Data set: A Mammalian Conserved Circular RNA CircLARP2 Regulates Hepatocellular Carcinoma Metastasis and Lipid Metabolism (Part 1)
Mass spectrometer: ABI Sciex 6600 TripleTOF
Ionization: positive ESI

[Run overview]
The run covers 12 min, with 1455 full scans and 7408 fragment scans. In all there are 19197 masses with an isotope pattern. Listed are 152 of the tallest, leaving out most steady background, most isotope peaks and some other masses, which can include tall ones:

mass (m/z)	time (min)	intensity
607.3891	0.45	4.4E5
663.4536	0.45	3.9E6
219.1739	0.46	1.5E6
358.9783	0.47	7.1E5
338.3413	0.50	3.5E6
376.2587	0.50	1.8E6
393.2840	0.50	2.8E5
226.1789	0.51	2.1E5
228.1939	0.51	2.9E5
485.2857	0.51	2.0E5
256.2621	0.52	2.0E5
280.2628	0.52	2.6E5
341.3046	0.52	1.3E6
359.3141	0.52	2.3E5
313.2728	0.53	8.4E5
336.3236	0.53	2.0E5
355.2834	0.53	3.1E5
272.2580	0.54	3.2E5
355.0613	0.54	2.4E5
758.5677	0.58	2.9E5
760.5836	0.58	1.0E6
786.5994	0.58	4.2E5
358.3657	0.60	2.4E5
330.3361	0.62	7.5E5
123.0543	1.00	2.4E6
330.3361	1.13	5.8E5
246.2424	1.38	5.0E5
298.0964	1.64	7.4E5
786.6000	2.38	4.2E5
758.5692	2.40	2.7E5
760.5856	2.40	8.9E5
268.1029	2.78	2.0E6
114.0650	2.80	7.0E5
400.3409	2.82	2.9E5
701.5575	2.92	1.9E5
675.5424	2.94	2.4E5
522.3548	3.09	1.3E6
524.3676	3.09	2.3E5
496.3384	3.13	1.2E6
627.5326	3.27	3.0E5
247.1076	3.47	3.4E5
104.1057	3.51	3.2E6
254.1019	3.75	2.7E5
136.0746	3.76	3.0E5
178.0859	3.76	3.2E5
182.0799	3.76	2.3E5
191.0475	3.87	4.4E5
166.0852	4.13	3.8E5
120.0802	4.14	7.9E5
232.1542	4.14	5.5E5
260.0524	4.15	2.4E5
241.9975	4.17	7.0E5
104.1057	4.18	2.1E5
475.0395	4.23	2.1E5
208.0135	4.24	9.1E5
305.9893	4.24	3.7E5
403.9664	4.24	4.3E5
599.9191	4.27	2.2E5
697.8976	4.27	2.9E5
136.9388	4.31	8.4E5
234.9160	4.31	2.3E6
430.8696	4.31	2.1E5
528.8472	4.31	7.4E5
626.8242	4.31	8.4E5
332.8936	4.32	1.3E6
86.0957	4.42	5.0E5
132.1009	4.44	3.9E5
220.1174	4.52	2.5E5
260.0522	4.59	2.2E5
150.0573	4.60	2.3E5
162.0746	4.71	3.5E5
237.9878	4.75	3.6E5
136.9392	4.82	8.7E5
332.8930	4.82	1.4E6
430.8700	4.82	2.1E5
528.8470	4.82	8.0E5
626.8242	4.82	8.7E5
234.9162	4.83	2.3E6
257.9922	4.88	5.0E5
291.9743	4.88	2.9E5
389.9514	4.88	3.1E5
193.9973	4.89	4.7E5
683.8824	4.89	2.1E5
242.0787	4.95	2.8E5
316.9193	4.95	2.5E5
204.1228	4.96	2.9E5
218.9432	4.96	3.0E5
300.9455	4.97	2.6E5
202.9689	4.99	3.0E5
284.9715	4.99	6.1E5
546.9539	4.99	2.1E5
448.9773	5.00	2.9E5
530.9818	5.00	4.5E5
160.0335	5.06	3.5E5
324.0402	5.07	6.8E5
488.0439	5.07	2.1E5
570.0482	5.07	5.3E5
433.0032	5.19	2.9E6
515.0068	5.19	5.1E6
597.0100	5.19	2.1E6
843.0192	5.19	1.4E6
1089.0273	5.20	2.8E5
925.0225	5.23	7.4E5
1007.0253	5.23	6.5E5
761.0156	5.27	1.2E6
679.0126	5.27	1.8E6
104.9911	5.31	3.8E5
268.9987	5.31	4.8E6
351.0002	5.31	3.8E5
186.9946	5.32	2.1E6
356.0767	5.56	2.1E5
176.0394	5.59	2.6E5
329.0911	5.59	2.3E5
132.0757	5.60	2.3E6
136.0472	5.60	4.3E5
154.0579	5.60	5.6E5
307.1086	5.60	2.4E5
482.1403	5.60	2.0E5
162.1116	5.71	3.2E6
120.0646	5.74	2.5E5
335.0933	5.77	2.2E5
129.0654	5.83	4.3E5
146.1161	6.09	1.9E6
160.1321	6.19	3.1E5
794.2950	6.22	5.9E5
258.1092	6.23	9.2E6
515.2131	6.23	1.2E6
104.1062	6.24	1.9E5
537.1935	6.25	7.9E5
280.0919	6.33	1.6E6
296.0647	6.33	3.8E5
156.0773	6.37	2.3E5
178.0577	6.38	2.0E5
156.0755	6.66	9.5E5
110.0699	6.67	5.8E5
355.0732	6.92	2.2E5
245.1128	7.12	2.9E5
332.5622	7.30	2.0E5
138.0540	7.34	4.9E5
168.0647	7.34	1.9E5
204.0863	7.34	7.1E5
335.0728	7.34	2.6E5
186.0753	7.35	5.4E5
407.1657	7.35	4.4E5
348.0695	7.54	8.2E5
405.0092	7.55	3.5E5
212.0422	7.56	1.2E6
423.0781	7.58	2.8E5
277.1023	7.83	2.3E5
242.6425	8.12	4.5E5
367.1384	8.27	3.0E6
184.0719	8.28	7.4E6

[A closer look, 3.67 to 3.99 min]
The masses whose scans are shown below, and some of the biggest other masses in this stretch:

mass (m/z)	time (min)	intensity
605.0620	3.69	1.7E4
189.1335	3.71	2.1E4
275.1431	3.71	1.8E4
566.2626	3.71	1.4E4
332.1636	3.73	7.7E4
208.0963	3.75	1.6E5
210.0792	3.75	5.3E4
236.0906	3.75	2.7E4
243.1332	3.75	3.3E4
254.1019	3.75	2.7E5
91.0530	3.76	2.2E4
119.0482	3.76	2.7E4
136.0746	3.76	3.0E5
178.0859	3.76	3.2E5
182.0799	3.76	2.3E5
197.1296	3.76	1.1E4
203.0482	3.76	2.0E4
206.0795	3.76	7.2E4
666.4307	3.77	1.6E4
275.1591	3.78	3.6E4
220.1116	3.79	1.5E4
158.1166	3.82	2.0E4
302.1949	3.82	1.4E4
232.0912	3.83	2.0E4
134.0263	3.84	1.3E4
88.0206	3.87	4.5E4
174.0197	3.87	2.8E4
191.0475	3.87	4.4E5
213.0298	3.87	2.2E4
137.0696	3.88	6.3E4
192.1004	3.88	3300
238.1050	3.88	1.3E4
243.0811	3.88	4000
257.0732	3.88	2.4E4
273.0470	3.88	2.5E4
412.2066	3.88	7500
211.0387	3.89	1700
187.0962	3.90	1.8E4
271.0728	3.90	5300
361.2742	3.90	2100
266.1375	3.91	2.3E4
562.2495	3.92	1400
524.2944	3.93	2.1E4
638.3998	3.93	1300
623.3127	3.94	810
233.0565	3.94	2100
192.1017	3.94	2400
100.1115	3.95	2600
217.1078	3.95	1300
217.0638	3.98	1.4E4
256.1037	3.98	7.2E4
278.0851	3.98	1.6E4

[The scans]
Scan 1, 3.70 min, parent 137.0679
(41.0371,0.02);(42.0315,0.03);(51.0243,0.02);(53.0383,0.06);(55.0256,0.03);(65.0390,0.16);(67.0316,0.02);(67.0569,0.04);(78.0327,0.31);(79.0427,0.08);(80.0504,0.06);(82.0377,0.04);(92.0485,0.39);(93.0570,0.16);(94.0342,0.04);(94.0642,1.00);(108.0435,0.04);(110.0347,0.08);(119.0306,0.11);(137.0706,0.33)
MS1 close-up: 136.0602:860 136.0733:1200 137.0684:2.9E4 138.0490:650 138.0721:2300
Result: Ion formula C7H9N2O+; adduct and structure open. Confidence 0.92.

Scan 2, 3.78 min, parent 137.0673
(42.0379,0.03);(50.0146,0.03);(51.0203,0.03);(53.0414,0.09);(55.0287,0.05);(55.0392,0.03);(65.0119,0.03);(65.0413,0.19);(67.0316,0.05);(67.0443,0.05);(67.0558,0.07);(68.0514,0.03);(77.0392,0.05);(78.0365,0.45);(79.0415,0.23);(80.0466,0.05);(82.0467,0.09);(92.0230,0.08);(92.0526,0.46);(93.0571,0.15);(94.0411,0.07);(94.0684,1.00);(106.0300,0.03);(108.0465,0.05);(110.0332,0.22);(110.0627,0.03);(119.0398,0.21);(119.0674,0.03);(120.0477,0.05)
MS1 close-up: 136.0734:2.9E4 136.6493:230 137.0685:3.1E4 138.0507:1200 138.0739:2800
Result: Low-mass fragments fit 55.0287 C2H3N2+. No confident formula. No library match.

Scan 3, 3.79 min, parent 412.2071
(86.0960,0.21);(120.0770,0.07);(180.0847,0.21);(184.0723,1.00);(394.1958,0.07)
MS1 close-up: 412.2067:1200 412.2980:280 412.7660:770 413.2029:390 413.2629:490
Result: Tentatively the lipid LPC 9:1;O (C17H34NO8P, [M+H]+). A better scan would help confirm this. Confidence 0.71. The spectrum may be mixed.

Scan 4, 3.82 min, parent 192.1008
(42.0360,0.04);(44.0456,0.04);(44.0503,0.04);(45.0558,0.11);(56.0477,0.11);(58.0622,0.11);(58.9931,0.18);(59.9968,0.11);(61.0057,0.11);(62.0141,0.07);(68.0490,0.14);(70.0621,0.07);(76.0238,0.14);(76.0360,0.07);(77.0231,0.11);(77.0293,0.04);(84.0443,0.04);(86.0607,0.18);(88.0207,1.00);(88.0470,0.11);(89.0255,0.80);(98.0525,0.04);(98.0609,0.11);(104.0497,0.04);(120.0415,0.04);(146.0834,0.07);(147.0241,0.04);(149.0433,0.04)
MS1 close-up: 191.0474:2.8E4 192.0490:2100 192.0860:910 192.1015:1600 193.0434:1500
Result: Ion formula C11H14NO2+; adduct and structure open. Possibly formed in the source. Much of the strong signal is not assigned to this ion. The spectrum may be mixed.

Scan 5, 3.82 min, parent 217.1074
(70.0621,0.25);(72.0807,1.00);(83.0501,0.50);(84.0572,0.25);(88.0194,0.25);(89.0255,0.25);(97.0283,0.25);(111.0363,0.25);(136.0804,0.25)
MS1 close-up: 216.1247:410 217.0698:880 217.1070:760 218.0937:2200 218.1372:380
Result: Low-mass fragments fit 83.0501 C5H7O+, 72.0807 C4H10N+. Candidate ion formulas, none certain: C11H13N4O+ 0.69. If right, neutral C11H12N4O, [M+H]+. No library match. The spectrum may be mixed.

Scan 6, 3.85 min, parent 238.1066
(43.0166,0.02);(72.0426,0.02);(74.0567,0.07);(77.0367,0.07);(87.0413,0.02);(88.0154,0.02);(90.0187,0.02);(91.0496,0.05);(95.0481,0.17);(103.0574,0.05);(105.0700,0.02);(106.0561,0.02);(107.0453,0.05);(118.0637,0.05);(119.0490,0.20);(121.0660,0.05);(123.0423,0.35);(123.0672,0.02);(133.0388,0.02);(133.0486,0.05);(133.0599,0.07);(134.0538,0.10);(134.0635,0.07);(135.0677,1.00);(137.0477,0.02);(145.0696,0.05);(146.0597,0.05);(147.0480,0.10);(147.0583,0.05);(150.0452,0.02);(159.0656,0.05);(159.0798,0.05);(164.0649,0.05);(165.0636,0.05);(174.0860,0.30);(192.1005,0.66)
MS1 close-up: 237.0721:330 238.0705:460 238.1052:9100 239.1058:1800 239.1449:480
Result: Precursor loses CH2O2 to 192.1005. Assigned product ions: 192.1005 C11H14NO2+, 123.0423 C7H7O2+, 119.0490 C8H7O+. [M+H]+ of C12H15NO4; best candidate, uncertain: 3-(4-hydroxyphenyl)-2-(2-oxopropylamino)propanoic acid, CC(=O)CNC(Cc1ccc(O)cc1)C(=O)O. Confidence 0.59.
Possible structures for C12H15NO4 [M+H]+ (probability):
  3-(4-hydroxyphenyl)-2-(2-oxopropylamino)propanoic acid, CC(=O)CNC(Cc1ccc(O)cc1)C(=O)O, p=0.59
  none of these, p=0.41

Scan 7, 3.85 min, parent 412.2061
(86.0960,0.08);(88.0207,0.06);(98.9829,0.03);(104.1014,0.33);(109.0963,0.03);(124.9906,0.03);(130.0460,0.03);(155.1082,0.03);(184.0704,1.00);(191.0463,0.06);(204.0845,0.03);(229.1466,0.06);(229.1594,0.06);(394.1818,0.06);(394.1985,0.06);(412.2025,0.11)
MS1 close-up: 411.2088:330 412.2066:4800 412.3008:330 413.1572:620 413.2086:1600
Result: Ion formula C17H35NO8P+; adduct and structure open. A better scan would help confirm this.

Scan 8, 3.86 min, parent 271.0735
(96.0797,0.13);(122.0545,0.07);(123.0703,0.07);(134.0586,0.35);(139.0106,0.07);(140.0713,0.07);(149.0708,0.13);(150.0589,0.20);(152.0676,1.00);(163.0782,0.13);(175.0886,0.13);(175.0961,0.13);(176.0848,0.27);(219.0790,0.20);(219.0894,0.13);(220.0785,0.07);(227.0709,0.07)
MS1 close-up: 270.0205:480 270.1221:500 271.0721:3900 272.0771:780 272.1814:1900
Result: Ion formula C11H15N2O4S+; adduct and structure open. A better scan would help confirm this.

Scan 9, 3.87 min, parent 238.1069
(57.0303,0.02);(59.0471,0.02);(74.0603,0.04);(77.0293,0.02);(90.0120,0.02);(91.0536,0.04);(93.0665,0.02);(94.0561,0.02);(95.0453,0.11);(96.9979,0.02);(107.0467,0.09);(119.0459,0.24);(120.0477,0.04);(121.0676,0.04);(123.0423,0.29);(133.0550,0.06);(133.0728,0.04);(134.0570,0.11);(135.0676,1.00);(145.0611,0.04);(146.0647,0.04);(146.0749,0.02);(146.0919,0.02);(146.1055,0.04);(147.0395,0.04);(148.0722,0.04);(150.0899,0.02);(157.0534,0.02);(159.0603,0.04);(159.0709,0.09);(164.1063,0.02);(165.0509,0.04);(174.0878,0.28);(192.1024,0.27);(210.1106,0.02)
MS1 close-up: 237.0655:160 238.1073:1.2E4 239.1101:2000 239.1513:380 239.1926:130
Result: Precursor loses CH2O2 to 192.1024. [M+H]+ of C12H15NO4; best candidate, uncertain: 3-(4-hydroxyphenyl)-2-(2-oxopropylamino)propanoic acid, CC(=O)CNC(Cc1ccc(O)cc1)C(=O)O. Confidence 0.59. Class: Carboxylic acids and derivatives. A better scan would help confirm this.
Possible structures for C12H15NO4 [M+H]+ (probability):
  3-(4-hydroxyphenyl)-2-(2-oxopropylamino)propanoic acid, CC(=O)CNC(Cc1ccc(O)cc1)C(=O)O, p=0.59
  none of these, p=0.41

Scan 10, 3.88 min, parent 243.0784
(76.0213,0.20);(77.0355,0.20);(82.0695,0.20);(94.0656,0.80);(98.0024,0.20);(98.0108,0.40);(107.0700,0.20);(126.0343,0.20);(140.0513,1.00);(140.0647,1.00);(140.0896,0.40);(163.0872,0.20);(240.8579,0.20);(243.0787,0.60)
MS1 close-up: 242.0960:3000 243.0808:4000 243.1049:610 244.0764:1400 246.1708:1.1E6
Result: Candidate ion formulas, none certain: C10H15N2O3S+ 0.53. If right, neutral C10H14N2O3S, [M+H]+. Under C10H15N2O3S+: assigned product ions: 140.0513 C7H10NS+, 94.0656 C6H8N+, 76.0213 C2H6NS+. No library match.

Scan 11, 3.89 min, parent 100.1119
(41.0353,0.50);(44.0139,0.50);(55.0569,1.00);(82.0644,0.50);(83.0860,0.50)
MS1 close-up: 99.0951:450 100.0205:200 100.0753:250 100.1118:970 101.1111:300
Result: Precursor loses NH3 to 83.0860. Ion formula C6H14N+; adduct and structure open. Much of the strong signal is not assigned to this ion.

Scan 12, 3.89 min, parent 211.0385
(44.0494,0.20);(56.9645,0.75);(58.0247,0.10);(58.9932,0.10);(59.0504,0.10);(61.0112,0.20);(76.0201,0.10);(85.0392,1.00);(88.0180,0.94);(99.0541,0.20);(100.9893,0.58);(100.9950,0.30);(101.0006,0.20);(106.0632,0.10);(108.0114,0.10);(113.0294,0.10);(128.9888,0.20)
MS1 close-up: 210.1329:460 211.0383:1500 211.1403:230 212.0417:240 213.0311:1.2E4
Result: Low-mass fragments fit 85.0392 C3H5N2O+, 59.0504 C3H7O+, 44.0494 C2H6N+. No confident formula. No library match.

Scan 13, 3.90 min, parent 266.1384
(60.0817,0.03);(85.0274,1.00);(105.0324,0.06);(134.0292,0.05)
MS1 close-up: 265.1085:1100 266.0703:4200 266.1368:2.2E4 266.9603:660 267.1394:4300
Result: Fragment formulas: 105.0324 C7H5O+, 85.0274 C4H5O2+. Ion formula C14H20NO4+; adduct and structure open. Confidence 1.00.

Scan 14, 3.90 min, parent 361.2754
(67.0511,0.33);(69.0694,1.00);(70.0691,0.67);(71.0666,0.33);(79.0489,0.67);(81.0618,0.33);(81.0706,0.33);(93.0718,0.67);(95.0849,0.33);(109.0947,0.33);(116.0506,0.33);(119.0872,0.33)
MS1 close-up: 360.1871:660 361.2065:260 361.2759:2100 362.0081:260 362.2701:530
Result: Tentative composition C23H37O3+. A better scan would help confirm this. Much of the strong signal is not assigned to this ion.

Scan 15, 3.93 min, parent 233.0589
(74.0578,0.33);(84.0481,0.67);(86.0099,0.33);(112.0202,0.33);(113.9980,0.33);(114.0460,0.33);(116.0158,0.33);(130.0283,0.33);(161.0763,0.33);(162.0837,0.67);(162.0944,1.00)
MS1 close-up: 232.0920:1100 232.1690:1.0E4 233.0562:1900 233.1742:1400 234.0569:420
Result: Ion formula C8H13N2O4S+; adduct and structure open. A better scan would help confirm this.

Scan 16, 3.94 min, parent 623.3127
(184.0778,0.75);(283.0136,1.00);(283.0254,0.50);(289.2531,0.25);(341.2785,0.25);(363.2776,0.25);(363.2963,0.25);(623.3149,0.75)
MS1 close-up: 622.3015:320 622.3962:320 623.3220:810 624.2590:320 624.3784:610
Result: Tentative composition C27H53NaO12P+. A better scan would help confirm this.

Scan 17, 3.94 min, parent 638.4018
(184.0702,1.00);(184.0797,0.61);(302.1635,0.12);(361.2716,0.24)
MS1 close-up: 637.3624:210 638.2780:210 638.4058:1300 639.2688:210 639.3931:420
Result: Tentative composition C31H61NO10P+.

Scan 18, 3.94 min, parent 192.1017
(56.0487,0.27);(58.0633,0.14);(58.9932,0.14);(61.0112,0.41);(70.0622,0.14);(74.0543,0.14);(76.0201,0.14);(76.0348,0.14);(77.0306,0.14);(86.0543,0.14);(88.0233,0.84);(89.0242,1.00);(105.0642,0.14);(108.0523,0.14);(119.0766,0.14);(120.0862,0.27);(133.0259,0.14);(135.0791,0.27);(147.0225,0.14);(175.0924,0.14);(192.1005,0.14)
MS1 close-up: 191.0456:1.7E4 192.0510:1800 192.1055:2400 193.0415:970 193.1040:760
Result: Low-mass fragments fit 56.0487 C3H6N+. No confident formula. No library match.

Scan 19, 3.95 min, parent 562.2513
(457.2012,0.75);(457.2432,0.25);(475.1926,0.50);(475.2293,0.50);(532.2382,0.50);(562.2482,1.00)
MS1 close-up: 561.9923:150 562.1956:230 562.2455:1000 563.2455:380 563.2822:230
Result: Precursor loses CH2O to 532.2382. Probably LPS 18:1, C24H46NO9P, as [M+K]+. Another ion of the same compound would help confirm this. Confidence 0.83.

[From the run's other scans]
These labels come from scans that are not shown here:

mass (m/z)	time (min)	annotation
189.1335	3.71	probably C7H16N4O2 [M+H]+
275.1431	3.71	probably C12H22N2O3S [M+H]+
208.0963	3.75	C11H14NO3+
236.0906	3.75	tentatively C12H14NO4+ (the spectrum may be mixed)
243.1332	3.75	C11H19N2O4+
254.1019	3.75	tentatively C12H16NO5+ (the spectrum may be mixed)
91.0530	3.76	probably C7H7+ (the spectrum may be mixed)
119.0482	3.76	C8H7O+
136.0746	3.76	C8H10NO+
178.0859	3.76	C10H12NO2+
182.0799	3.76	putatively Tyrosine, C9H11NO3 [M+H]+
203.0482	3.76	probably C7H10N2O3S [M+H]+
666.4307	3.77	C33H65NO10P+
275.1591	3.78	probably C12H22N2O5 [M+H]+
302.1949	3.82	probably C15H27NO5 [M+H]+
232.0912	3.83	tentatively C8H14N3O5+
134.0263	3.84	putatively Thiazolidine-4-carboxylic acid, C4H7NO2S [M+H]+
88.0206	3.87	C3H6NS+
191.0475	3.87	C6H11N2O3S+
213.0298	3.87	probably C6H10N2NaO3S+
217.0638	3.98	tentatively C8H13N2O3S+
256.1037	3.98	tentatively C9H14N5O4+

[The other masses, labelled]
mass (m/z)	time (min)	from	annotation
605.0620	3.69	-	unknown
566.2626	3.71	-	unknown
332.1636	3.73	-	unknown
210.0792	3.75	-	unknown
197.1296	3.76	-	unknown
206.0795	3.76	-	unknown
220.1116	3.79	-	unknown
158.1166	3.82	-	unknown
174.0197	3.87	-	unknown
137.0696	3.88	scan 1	C7H9N2O+
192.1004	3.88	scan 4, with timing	C11H14NO2+, probably an in-source fragment of the molecule that gives 238.1050 (C12H15NO4)
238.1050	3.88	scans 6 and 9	tentatively 3-(4-hydroxyphenyl)-2-(2-oxopropylamino)propanoic acid, C12H15NO4 [M+H]+
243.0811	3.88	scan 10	unknown
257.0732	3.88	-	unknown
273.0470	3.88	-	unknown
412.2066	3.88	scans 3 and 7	tentatively LPC 9:1;O, C17H34NO8P [M+H]+ (the spectrum may be mixed)
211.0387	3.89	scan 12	unknown
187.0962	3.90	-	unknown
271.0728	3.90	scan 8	probably C11H15N2O4S+
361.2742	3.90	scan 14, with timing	C23H37O3+, probably an in-source fragment of the molecule that gives 638.3998 (tentatively C31H61NO10P+)
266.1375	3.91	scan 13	C14H20NO4+
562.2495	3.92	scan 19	likely LPS 18:1, C24H46NO9P [M+K]+
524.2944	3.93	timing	probably [M+H]+ of the molecule that gives 562.2495 (likely LPS 18:1)
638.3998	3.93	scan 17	tentatively C31H61NO10P+
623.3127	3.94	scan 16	tentatively C27H53NaO12P+
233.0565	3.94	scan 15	probably C8H13N2O4S+
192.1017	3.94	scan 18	unknown
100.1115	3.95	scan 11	probably C6H14N+ (the spectrum may be mixed)
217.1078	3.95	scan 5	unknown
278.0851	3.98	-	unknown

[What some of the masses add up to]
- At 3.88 min, 2 masses probably come from one molecule, tentatively 3-(4-hydroxyphenyl)-2-(2-oxopropylamino)propanoic acid (C12H15NO4): 238.1050 [M+H]+ and 192.1004 fragment.
- At 3.92 min, 2 masses probably come from one molecule, likely LPS 18:1 (C24H46NO9P): 562.2495 [M+K]+ and 524.2944 [M+H]+.